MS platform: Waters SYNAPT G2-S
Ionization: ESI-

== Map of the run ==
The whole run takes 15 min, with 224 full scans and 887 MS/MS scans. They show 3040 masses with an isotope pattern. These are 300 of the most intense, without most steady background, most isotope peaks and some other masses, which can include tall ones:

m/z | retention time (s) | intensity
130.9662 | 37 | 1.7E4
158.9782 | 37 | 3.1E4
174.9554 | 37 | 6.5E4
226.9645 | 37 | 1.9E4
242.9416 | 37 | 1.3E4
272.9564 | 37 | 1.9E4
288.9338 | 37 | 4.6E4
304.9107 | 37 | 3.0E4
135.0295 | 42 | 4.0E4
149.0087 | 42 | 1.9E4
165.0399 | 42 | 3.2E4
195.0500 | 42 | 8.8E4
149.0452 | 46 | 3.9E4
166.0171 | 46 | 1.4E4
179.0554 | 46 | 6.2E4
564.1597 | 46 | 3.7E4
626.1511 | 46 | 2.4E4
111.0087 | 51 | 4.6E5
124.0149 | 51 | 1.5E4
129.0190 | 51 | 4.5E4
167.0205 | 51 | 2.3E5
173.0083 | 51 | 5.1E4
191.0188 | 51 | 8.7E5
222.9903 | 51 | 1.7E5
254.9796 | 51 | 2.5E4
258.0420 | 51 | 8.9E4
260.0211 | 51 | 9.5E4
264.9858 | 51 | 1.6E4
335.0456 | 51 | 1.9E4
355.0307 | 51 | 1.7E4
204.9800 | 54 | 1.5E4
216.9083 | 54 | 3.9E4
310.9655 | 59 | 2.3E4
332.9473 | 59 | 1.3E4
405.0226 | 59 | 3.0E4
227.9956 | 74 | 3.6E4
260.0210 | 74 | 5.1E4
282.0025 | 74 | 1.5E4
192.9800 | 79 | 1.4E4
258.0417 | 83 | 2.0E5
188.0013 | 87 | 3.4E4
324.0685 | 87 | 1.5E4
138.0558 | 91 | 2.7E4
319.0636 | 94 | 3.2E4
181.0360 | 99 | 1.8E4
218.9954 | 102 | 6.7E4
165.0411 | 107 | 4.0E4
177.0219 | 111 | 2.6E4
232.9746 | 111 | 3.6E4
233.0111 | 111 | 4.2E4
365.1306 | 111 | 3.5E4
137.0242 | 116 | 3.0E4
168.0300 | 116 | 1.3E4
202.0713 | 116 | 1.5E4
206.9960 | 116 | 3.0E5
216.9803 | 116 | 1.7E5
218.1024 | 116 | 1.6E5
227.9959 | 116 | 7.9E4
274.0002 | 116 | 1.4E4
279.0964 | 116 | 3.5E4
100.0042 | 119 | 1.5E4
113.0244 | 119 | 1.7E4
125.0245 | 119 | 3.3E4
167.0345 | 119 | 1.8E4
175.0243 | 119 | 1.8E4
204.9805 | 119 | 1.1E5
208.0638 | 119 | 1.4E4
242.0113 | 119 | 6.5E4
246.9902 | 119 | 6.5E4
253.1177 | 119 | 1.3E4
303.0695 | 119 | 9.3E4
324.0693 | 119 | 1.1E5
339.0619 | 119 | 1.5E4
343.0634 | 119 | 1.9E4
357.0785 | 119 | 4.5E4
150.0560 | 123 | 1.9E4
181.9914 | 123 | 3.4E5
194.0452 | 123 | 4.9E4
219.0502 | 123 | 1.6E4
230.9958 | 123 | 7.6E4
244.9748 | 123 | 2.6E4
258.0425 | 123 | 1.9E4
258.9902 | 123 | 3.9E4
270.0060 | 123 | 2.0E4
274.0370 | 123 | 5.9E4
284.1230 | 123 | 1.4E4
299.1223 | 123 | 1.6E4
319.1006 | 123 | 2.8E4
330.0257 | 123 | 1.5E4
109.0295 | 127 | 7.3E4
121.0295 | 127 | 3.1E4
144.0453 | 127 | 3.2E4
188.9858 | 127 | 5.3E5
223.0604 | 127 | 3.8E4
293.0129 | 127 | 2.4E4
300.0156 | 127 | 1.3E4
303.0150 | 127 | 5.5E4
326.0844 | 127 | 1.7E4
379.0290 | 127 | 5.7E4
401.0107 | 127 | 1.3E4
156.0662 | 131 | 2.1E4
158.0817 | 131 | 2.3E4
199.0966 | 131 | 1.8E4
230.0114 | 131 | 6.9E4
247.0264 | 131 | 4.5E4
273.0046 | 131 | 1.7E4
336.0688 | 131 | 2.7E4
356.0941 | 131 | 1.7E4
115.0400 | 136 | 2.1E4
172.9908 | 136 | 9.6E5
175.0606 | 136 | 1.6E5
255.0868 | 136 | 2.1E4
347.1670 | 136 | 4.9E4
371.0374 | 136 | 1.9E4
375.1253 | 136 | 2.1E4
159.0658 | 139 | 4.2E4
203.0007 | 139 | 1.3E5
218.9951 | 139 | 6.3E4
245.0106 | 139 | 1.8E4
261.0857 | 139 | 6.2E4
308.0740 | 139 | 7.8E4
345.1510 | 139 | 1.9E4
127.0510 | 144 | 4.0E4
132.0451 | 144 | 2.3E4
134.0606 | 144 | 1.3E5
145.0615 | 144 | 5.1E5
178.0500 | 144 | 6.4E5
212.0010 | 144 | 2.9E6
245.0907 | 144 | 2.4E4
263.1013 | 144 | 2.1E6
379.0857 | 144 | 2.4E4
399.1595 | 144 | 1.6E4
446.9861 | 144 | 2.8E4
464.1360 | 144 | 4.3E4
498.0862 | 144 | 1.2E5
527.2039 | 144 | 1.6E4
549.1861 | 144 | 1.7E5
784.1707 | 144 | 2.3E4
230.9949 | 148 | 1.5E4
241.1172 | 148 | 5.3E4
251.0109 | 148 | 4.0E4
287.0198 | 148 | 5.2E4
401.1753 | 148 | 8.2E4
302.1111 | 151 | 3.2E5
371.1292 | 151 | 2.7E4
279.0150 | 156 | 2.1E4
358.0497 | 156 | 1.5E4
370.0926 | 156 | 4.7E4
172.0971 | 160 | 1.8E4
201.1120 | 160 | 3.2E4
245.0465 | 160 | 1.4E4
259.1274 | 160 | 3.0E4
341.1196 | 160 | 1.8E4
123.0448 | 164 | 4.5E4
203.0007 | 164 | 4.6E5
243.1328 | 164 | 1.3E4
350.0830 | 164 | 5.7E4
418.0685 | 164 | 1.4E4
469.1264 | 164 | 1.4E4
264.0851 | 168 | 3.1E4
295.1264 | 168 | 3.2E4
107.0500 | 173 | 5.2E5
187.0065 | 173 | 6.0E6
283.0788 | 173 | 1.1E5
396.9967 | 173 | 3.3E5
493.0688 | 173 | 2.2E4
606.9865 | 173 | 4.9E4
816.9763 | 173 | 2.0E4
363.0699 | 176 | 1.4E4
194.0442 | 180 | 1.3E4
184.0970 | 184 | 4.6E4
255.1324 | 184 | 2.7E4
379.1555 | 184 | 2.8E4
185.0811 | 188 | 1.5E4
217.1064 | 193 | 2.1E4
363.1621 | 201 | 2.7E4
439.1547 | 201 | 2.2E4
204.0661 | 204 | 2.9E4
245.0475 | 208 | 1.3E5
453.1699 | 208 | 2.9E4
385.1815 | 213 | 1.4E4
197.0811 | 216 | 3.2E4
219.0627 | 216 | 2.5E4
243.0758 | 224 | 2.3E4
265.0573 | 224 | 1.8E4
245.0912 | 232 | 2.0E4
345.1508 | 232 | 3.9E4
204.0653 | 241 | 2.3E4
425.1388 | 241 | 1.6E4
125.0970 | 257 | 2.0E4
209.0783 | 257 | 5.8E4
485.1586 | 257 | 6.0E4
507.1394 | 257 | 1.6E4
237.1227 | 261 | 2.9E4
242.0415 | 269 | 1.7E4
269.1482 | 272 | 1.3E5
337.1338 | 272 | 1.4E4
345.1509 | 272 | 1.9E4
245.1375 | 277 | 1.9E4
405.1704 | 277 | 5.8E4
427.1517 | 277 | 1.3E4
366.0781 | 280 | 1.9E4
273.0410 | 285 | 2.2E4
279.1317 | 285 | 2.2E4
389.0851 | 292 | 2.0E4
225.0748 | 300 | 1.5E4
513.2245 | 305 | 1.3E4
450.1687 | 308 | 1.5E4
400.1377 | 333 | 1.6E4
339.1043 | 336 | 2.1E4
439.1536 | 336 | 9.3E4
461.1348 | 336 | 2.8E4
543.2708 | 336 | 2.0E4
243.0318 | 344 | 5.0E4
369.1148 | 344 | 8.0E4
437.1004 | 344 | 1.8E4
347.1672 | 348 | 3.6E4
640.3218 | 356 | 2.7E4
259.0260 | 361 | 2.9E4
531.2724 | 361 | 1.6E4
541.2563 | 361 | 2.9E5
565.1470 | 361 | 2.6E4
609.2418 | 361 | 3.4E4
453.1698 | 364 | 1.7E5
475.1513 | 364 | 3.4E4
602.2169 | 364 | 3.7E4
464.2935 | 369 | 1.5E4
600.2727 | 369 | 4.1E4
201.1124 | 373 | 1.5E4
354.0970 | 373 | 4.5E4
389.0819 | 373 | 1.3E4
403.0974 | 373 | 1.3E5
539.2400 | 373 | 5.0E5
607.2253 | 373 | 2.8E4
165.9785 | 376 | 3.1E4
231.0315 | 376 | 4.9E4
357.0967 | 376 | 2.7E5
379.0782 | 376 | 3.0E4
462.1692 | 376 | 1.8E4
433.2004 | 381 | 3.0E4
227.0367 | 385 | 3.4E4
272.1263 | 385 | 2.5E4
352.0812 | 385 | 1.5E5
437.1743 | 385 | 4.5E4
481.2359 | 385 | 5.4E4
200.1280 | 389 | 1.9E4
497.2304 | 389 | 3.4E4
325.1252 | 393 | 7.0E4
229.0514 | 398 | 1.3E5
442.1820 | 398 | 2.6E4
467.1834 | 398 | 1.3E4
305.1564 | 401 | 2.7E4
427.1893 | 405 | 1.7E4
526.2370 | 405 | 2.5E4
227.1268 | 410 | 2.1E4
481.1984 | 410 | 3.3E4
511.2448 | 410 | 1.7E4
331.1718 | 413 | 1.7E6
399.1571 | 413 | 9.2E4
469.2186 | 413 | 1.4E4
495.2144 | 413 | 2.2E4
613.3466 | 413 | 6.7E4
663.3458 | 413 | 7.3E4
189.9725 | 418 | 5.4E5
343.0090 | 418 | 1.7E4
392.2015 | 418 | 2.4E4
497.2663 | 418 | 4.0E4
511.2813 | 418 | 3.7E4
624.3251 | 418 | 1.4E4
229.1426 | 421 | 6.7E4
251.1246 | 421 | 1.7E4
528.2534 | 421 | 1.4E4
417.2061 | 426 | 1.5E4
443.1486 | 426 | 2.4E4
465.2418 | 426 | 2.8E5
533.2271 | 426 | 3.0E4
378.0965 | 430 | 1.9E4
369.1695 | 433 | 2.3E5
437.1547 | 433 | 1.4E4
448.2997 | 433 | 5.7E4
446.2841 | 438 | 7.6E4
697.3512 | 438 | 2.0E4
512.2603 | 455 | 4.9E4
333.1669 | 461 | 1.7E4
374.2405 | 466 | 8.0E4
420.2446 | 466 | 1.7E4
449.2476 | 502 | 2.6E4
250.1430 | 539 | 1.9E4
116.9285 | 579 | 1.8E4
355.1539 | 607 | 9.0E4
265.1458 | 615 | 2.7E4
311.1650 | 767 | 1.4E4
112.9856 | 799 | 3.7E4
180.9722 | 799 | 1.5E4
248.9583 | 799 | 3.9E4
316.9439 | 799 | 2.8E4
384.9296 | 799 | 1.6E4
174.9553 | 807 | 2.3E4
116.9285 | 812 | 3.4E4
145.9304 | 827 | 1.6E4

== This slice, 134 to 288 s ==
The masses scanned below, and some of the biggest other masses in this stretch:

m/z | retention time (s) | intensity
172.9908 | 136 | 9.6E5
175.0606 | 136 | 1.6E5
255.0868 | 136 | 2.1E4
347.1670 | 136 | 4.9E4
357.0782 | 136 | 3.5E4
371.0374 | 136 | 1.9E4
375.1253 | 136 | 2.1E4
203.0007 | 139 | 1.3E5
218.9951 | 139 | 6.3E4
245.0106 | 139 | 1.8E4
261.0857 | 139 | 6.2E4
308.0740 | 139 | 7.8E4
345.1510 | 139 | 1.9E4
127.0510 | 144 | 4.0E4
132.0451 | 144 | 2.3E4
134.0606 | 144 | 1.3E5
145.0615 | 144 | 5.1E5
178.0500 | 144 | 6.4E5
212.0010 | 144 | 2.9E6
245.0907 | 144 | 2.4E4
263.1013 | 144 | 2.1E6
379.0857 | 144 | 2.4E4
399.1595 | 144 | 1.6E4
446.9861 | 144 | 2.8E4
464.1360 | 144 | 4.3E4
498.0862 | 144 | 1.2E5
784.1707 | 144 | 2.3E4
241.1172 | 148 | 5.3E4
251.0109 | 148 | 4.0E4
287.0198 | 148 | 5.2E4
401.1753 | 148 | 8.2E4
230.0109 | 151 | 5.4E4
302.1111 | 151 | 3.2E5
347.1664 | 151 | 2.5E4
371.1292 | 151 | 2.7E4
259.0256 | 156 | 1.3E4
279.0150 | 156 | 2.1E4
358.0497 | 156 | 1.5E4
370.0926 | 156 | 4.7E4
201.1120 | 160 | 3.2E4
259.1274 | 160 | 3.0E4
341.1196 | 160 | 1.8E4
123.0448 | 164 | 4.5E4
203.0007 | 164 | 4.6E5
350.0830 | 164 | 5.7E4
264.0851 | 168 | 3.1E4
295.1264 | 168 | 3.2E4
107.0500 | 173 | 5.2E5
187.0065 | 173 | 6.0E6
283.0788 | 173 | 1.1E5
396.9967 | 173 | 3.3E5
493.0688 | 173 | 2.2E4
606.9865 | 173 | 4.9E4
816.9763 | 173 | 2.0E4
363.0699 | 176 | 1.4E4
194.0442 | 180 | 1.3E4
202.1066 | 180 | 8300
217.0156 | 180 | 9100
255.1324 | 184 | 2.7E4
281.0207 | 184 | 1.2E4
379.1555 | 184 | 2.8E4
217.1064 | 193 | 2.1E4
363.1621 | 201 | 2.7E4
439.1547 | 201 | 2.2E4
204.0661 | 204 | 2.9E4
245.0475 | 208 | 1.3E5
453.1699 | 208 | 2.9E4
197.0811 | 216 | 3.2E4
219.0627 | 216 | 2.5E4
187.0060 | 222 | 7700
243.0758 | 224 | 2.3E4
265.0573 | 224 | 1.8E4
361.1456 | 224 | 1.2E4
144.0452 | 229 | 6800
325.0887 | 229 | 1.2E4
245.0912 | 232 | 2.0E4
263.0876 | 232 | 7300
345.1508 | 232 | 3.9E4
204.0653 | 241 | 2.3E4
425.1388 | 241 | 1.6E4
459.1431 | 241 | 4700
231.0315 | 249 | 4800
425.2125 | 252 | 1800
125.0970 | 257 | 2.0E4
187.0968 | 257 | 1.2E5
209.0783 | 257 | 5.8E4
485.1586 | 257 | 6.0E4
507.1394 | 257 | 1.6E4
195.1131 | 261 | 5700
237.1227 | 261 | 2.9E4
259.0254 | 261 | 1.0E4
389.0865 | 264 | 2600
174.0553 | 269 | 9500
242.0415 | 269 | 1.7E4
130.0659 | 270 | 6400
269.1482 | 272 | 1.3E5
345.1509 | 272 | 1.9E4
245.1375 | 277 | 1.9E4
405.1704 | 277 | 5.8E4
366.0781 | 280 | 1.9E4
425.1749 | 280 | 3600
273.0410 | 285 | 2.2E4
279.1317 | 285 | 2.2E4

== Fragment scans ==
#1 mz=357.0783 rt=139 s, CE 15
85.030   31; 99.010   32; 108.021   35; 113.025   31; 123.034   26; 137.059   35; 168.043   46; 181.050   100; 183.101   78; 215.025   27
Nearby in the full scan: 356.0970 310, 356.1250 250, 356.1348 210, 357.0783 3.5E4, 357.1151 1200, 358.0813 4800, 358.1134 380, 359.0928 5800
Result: Unassigned.

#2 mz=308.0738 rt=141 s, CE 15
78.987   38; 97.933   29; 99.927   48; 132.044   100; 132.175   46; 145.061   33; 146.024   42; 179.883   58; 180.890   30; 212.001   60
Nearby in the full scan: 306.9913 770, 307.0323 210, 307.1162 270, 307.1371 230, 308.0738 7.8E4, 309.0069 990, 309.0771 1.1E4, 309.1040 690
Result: Unknown.

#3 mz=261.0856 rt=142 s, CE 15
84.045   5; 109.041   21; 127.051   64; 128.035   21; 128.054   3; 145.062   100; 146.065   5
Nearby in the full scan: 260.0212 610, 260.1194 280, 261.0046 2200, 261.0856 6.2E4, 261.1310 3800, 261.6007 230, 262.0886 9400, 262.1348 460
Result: Ranked ion formulas (unconfirmed): C13H13N2O4- 0.27; C6H18N2O7P- 0.09.

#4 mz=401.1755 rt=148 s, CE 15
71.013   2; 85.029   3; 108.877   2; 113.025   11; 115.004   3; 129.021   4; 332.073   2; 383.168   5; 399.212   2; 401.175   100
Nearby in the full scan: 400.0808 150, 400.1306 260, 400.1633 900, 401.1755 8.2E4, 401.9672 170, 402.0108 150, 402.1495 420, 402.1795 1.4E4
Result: Losses from the precursor: H2O to 383.168. Ranked ion formulas (unconfirmed): C18H29N2O6S- 0.27.

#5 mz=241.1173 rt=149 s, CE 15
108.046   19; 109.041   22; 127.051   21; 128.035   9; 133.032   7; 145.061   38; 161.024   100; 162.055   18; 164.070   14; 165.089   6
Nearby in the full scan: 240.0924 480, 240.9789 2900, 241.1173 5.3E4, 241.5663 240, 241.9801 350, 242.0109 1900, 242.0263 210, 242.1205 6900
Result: Ion C11H17N2O4-, likely [M-H]- of C11H18N2O4; structure open. A better scan would help confirm this. (p = 0.92).
Structure candidates for C11H18N2O4 [M-H]-, most likely first:
- 11% CCC=CCC(=O)NC(CCC(N)=O)C(=O)O (in silico)
- 89% other
Peaks:
- 165.089: C5H13N2O4- (loss of C6H4)
- 162.055: C9H8NO2-
- 145.061: C5H9N2O3- (loss of C6H8O)
- 128.035: C5H6NO3- (loss of C6H11NO)
- 127.051: C5H7N2O2- (loss of C6H10O2)
- 109.041: C5H5N2O- (loss of C6H12O3)
- 108.046: C6H6NO- (loss of C5H11NO3)

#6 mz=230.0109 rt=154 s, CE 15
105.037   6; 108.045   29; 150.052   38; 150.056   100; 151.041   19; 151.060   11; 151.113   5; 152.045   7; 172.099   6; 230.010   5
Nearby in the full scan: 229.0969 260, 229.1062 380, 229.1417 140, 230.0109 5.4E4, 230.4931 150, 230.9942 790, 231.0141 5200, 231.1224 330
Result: Ion C8H8NO5S-, likely [M-H]- of C8H9NO5S; structure open. A better scan would help confirm this. (p = 0.92).
Structure candidates for C8H9NO5S [M-H]-, most likely first:
- 29% Paracetamol sulfate, CC(=O)Nc1ccc(OS(=O)(=O)O)cc1
- 3% 2-Hydroxyacetanilide sulfate, CC(=O)Nc1ccccc1OS(=O)(=O)O
- 68% other
Peaks:
- 151.041: C8H7O3- (loss of HNO2S)
- 150.056: C8H8NO2- (loss of SO3)
- 108.045: C6H6NO- (loss of C2H2O4S)

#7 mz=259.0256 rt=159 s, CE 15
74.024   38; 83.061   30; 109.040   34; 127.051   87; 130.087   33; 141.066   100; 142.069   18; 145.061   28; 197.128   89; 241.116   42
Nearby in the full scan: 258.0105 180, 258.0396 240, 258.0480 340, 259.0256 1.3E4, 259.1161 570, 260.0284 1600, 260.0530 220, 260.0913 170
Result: Best ion formula, uncertain: C10H11O6S-. A better scan would help confirm this. Some main peaks are unassigned, so the spectrum may be mixed.

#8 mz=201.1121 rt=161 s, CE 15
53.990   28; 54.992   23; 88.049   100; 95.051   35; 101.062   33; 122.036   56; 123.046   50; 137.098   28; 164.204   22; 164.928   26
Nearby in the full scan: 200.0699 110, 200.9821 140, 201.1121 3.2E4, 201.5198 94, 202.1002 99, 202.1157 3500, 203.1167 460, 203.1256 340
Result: Ion formula C10H17O4-; adduct and structure open. A better scan would help confirm this. Some main peaks are unassigned, so the spectrum may be mixed.

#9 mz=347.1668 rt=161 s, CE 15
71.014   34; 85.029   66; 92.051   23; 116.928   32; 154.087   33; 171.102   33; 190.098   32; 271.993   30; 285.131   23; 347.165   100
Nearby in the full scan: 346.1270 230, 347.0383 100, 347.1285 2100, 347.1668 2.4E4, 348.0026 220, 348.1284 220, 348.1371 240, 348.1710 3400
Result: Not annotated.

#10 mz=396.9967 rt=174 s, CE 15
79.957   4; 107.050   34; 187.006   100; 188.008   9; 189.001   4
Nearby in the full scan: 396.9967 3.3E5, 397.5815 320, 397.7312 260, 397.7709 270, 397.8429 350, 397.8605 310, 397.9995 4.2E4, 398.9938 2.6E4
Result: Ranked ion formulas (unconfirmed): C14H9N2O10S- 0.09.

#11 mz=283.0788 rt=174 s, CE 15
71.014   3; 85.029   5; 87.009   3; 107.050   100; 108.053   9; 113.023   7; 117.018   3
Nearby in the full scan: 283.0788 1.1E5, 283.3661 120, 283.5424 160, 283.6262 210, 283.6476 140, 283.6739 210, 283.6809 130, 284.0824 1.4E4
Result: No annotation.

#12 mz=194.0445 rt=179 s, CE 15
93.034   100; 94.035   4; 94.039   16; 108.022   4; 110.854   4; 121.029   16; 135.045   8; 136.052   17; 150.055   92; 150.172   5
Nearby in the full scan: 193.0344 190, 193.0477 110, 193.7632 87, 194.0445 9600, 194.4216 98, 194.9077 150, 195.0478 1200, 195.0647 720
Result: [M-H]- of C9H9NO4; best candidate, uncertain: Salicyluric acid, O=C(O)CNC(=O)c1ccccc1O. (p = 0.53).
Structure candidates for C9H9NO4 [M-H]-, most likely first:
- 53% Salicyluric acid, O=C(O)CNC(=O)c1ccccc1O
- 5% 4-Hydroxyhippuric acid, O=C(O)CNC(=O)c1ccc(O)cc1
- 42% other
Peaks:
- 150.055: C8H8NO2- (loss of CO2)
- 135.045: C8H7O2- (loss of CHNO2)
- 121.029: C7H5O2- (loss of C2H3NO2)
- 93.034: C6H5O- (loss of C3H3NO3)

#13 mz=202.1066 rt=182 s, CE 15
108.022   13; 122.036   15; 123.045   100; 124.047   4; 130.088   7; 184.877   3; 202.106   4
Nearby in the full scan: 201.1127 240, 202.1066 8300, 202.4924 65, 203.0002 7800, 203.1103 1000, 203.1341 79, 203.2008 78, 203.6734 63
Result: Best ion formula, uncertain: C9H16NO4-. (p = 0.57).
Peaks:
- 130.088: C6H12NO2- (loss of C3H4O2)
- 123.045: C7H7O2-

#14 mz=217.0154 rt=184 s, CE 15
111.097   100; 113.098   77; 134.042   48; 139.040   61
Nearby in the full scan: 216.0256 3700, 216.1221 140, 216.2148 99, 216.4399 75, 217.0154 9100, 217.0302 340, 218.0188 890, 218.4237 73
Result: Ion formula C8H9O5S-; adduct and structure open. A better scan would help confirm this. Some main peaks are unassigned, so the spectrum may be mixed.

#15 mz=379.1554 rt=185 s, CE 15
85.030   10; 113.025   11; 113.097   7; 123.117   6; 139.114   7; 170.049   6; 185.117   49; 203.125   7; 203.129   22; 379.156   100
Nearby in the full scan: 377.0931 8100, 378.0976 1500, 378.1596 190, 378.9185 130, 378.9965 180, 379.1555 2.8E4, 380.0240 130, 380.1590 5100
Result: Losses from the precursor: C6H8O6 to 203.125.

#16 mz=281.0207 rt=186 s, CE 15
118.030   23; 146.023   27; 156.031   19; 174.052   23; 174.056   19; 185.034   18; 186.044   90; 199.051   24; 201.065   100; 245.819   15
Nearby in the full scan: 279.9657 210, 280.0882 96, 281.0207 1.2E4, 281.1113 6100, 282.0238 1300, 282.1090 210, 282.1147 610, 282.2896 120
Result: Losses from the precursor: SO3 to 201.065.

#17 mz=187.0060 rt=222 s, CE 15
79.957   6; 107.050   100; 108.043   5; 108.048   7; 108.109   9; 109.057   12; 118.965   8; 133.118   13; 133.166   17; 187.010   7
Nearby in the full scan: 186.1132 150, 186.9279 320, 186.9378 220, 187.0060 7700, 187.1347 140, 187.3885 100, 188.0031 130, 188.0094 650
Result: Best ion formula, uncertain: C7H7O4S-. (p = 0.66).
Structure candidates for C7H8O4S [M-H]-, most likely first:
- 47% p-Cresol sulfate, Cc1ccc(OS(=O)(=O)O)cc1
- 7% o-cresol sulfate, Cc1ccccc1OS(=O)(=O)O
- 46% other
Peaks:
- 107.050: C7H7O- (loss of SO3)

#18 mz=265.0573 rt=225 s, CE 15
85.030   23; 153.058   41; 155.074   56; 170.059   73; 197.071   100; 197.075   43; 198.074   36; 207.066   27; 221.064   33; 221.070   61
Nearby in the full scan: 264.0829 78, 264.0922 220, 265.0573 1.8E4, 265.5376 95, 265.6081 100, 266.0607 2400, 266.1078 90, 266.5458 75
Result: Best ion formula, uncertain: C13H10N2NaO3-. Another ion of the same compound would help confirm this.

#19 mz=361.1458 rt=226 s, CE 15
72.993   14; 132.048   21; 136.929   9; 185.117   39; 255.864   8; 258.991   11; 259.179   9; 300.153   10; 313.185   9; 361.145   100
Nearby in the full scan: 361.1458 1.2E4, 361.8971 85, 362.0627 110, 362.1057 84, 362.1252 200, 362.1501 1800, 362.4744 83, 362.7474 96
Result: Unassigned.

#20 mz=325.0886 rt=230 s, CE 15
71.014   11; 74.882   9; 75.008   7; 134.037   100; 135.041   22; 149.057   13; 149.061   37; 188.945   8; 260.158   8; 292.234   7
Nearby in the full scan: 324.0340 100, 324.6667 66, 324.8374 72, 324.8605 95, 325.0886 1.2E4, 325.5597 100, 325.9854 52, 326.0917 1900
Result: Losses from the precursor: C6H8O6 to 149.057.

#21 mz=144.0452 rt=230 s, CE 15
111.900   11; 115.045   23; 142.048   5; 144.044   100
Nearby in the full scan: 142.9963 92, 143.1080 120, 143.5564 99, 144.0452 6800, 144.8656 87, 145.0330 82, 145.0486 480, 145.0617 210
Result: Best ion formula, uncertain: C9H6NO-.

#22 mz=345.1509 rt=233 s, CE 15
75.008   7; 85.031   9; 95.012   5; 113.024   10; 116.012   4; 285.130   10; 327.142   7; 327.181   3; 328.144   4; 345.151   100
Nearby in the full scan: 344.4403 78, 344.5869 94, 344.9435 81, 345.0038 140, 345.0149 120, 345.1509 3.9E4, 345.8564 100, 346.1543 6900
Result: Losses from the precursor: H2O to 327.142, C2H4O2 to 285.130.

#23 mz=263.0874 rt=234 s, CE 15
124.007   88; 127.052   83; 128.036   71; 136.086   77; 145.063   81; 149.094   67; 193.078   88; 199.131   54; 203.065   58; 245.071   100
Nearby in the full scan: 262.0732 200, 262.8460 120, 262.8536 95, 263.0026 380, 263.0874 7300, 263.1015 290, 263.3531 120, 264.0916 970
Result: Best ion formula, uncertain: C12H16NaO5-. Another ion of the same compound would help confirm this. Some main peaks are unassigned, so the spectrum may be mixed.

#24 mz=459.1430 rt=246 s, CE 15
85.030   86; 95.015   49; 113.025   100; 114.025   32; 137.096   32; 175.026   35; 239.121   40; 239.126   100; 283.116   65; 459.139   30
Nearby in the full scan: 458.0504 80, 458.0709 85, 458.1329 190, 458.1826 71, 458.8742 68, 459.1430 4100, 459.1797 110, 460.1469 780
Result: No annotation.

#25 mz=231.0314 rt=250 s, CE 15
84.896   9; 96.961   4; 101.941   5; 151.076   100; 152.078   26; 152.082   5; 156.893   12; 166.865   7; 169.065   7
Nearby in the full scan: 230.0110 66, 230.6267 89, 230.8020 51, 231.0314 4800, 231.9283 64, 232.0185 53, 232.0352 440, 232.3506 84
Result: Ion C9H11O5S-, likely [M-H]- of C9H12O5S; structure open. A better scan would help confirm this. (p = 0.79).
Peaks:
- 151.076: C9H11O2- (loss of SO3)

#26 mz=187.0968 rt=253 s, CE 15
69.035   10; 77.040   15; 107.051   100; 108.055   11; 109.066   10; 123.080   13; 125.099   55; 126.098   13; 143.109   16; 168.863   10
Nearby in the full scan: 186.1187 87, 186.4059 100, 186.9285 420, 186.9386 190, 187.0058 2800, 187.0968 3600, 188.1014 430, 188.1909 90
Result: [M-H]- of C9H16O4, probably Azelaic acid, O=C(O)CCCCCCCC(=O)O. A better scan would help confirm this. (p = 0.85) The spectrum may be mixed.
Structure candidates for C9H16O4 [M-H]-, most likely first:
- 85% Azelaic acid, O=C(O)CCCCCCCC(=O)O
- 15% other
Peaks:
- 143.109: C8H15O2- (loss of CO2)
- 123.080: C8H11O- (loss of CH2O2 + H2O)
- 109.066: C7H9O- (loss of C2H6O3)
- 107.051: C7H7O-
- 77.040: C6H5-
- 69.035: C4H5O- (loss of C5H10O3)

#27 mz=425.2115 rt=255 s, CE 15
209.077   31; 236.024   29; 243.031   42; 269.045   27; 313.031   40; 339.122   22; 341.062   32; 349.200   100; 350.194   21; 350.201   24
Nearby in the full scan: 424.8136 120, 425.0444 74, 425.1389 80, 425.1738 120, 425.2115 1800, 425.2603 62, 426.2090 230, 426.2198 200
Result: Unassigned.

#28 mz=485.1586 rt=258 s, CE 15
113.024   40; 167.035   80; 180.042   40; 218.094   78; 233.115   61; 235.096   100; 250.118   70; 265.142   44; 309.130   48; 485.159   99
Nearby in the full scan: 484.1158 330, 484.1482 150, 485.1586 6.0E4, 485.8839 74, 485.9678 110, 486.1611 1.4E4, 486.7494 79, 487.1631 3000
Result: Losses from the precursor: C6H8O6 to 309.130.

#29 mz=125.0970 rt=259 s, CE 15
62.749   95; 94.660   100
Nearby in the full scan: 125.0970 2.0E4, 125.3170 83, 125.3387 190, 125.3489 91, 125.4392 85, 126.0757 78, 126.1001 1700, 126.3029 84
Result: Best ion formula, uncertain: C8H13O-. May be an in-source fragment. Some main peaks are unassigned, so the spectrum may be mixed.

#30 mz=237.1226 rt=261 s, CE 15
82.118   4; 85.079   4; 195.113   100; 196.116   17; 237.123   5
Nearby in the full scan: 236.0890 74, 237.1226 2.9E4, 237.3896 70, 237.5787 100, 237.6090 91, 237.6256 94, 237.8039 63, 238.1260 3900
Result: Ion C12H17N2O3-, likely [M-H]- of C12H18N2O3; structure open. A better scan would help confirm this. (p = 0.79).
Peaks:
- 237.123: precursor
- 195.113: C10H15N2O2- (loss of C2H2O)

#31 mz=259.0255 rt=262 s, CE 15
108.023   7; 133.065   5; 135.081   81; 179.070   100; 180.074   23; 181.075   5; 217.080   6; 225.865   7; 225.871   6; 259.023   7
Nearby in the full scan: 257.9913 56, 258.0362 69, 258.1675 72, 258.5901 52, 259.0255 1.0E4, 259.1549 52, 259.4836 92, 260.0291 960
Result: Best ion formula, uncertain: C10H11O6S-. A better scan would help confirm this. (p = 0.79).
Peaks:
- 179.070: C10H11O3- (loss of SO3)
- 135.081: C9H11O- (loss of CO5S)
- 133.065: C9H9O- (loss of CH2O5S)

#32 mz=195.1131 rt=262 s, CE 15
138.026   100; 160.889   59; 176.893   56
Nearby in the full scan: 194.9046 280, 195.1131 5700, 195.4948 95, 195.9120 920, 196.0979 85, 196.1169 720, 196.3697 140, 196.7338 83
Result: Comes out with scan 30, which has this ion among its fragments, so it may be a piece formed before the scan. From this scan alone: Best ion formula, uncertain: C10H15N2O2-. A better scan would help confirm this. Some main peaks are unassigned, so the spectrum may be mixed.

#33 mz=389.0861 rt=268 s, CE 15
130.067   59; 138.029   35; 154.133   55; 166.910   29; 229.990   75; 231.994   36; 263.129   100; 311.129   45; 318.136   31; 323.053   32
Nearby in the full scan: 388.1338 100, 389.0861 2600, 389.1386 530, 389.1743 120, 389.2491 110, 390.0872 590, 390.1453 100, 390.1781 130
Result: No confident match or formula.

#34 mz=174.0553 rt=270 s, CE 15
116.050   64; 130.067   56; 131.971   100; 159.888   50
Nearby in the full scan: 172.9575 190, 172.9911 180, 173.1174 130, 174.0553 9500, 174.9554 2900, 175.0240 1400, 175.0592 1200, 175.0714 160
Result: Ion C10H8NO2-, likely [M-H]- of C10H9NO2; structure open. Some main peaks are unassigned, so the spectrum may be mixed.

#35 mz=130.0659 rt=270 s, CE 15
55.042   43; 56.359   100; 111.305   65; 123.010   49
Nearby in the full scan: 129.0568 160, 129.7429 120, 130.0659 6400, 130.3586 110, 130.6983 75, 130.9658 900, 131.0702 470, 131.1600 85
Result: Best ion formula, uncertain: C9H8N-. May be an in-source fragment. Some main peaks are unassigned, so the spectrum may be mixed.

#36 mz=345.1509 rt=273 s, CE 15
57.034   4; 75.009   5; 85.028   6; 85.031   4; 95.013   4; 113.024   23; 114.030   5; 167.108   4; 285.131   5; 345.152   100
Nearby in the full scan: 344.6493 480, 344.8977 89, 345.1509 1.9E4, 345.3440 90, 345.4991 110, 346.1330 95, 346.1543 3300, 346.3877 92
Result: Losses from the precursor: C2H4O2 to 285.131.

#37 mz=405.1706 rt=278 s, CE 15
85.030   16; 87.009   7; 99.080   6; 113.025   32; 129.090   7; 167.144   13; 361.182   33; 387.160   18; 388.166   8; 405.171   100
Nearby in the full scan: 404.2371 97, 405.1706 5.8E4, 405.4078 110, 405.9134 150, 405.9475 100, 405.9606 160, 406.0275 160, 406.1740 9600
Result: Losses from the precursor: H2O to 387.160, CO2 to 361.182. Ranked ion formulas (unconfirmed): C25H25O5- 0.81; C17H29N2O7S- 0.16. If right, neutral C25H26O5, [M-H]-. If C25H25O5-: fragment formulas: 387.160 C25H23O4-, 361.182 C24H25O3-, 113.025 C5H5O3-, 99.080 C6H11O-, 87.009 C3H3O3-, 85.030 C4H5O2-.

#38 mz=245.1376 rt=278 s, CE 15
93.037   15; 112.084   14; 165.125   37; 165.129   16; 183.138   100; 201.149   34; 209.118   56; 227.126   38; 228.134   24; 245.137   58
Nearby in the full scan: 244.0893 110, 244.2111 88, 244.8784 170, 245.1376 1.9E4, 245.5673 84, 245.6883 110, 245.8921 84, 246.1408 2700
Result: Losses from the precursor: 2 H2O to 209.118, CO2 to 201.149.

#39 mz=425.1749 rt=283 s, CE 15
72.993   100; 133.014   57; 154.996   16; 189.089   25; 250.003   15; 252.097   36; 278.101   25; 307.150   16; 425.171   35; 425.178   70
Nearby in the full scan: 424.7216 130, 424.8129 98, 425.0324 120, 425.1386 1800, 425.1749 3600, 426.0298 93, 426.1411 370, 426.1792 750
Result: No confident match or formula.

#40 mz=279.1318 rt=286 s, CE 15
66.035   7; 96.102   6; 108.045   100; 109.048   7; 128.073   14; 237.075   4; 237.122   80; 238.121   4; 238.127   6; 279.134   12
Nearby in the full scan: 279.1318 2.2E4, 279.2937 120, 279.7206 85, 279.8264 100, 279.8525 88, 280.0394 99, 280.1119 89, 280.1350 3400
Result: Losses from the precursor: C2H2O to 237.122. Ranked ion formulas (unconfirmed): C9H19N4O6- 0.09.

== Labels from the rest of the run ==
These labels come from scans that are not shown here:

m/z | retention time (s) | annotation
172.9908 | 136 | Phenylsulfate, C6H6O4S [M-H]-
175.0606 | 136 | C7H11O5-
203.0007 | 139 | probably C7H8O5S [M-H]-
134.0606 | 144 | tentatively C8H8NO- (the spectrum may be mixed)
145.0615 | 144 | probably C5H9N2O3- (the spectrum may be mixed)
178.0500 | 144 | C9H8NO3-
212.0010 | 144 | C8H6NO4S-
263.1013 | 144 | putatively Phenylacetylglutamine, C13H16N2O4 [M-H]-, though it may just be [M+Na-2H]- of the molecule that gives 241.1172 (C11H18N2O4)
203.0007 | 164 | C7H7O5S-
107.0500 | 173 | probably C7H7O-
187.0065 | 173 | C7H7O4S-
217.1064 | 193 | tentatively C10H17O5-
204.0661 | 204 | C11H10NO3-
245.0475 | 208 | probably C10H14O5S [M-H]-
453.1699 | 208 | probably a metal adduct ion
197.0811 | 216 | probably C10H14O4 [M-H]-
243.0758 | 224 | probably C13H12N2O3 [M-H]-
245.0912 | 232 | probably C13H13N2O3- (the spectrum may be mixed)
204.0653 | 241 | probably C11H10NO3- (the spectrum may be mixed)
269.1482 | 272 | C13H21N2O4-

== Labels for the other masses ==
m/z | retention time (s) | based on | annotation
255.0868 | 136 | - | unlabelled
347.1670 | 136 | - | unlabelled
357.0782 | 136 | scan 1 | unlabelled
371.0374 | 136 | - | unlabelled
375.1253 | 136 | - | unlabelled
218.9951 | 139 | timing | probably [M+HCOO]- of the molecule that gives 172.9908 (Phenylsulfate)
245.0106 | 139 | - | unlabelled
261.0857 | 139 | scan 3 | unlabelled
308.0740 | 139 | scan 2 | unlabelled
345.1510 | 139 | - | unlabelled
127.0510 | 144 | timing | probably an in-source fragment of the molecule that gives 241.1172 (C11H18N2O4)
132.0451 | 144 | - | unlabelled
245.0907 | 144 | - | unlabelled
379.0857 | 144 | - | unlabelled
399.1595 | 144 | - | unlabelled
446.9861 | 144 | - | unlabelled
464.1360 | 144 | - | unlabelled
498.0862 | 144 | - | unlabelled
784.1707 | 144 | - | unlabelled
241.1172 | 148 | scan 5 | probably C11H18N2O4 [M-H]-
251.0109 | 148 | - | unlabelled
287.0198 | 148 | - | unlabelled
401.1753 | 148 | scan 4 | unlabelled
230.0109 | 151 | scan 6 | probably C8H9NO5S [M-H]-
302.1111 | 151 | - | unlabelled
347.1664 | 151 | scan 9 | unlabelled
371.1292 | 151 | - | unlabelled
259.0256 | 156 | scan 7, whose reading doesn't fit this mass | unlabelled
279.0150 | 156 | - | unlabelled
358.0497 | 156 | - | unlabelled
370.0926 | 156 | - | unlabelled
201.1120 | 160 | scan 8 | probably C10H17O4- (the spectrum may be mixed)
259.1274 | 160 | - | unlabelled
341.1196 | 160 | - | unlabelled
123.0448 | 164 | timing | probably an in-source fragment of the molecule that gives 201.1120 (C10H17O4-)
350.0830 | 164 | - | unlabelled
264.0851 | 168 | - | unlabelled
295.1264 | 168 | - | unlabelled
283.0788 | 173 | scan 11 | unlabelled
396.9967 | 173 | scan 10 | unlabelled
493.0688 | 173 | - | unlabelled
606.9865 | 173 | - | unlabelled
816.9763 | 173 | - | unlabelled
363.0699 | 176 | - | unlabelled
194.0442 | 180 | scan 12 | tentatively Salicyluric acid, C9H9NO4 [M-H]-
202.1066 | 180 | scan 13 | tentatively C9H16NO4-
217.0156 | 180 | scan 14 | probably C8H9O5S- (the spectrum may be mixed)
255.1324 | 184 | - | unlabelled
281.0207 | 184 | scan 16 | unlabelled
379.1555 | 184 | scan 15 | unlabelled
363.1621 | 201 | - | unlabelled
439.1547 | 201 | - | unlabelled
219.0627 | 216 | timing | probably [M+Na-2H]- of the molecule that gives 197.0811 (C10H14O4)
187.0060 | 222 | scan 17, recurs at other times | tentatively C7H7O4S- (perhaps background, or a peak's tail)
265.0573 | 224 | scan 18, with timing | probably [M+Na-2H]- of the molecule that gives 243.0758 (C13H12N2O3)
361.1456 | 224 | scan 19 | unlabelled
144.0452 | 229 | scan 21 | tentatively C9H6NO-
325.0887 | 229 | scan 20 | unlabelled
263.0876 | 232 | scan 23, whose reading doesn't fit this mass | unlabelled
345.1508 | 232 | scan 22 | unlabelled
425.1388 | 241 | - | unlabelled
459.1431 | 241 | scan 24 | unlabelled
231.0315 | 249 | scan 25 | probably C9H12O5S [M-H]-
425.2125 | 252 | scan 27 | unlabelled
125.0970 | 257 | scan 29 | tentatively C8H13O- (the spectrum may be mixed)
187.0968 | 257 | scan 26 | likely Azelaic acid, C9H16O4 [M-H]- (the spectrum may be mixed)
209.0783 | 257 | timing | probably [M+Na-2H]- of the molecule that gives 187.0968 (likely Azelaic acid)
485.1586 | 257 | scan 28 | unlabelled
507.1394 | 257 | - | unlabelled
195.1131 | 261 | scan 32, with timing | C10H15N2O2-, probably an in-source fragment of the molecule that gives 237.1227 (C12H18N2O3)
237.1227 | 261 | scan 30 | probably C12H18N2O3 [M-H]-
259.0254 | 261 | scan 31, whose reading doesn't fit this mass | unlabelled
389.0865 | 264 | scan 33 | unlabelled
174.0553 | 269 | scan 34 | probably C10H9NO2 [M-H]- (the spectrum may be mixed)
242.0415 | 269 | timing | probably [M-H+HCOONa]- of the molecule that gives 174.0553 (C10H9NO2)
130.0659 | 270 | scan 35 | tentatively C9H8N- (the spectrum may be mixed)
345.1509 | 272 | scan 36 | unlabelled
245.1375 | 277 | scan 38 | unlabelled
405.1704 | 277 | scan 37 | unlabelled
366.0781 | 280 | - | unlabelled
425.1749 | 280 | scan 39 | unlabelled
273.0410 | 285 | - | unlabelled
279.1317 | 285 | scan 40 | unlabelled

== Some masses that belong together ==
- At 136 s, 2 masses probably come from one molecule, Phenylsulfate (C6H6O4S): 172.9908 [M-H]- and 218.9951 [M+HCOO]-.
- At 148 s, 2 masses probably come from one molecule, C11H18N2O4: 241.1172 [M-H]- and 127.0510 fragment.
- At 216 s, 2 masses probably come from one molecule, C10H14O4: 197.0811 [M-H]- and 219.0627 [M+Na-2H]-.
- At 224 s, 2 masses probably come from one molecule, C13H12N2O3: 243.0758 [M-H]- and 265.0573 [M+Na-2H]-.
- At 257 s, 2 masses probably come from one molecule, likely Azelaic acid (C9H16O4): 187.0968 [M-H]- and 209.0783 [M+Na-2H]-.
- At 261 s, 2 masses probably come from one molecule, C12H18N2O3: 237.1227 [M-H]- and 195.1131 fragment.
- At 269 s, 2 masses probably come from one molecule, C10H9NO2: 174.0553 [M-H]- and 242.0415 [M-H+HCOONa]-.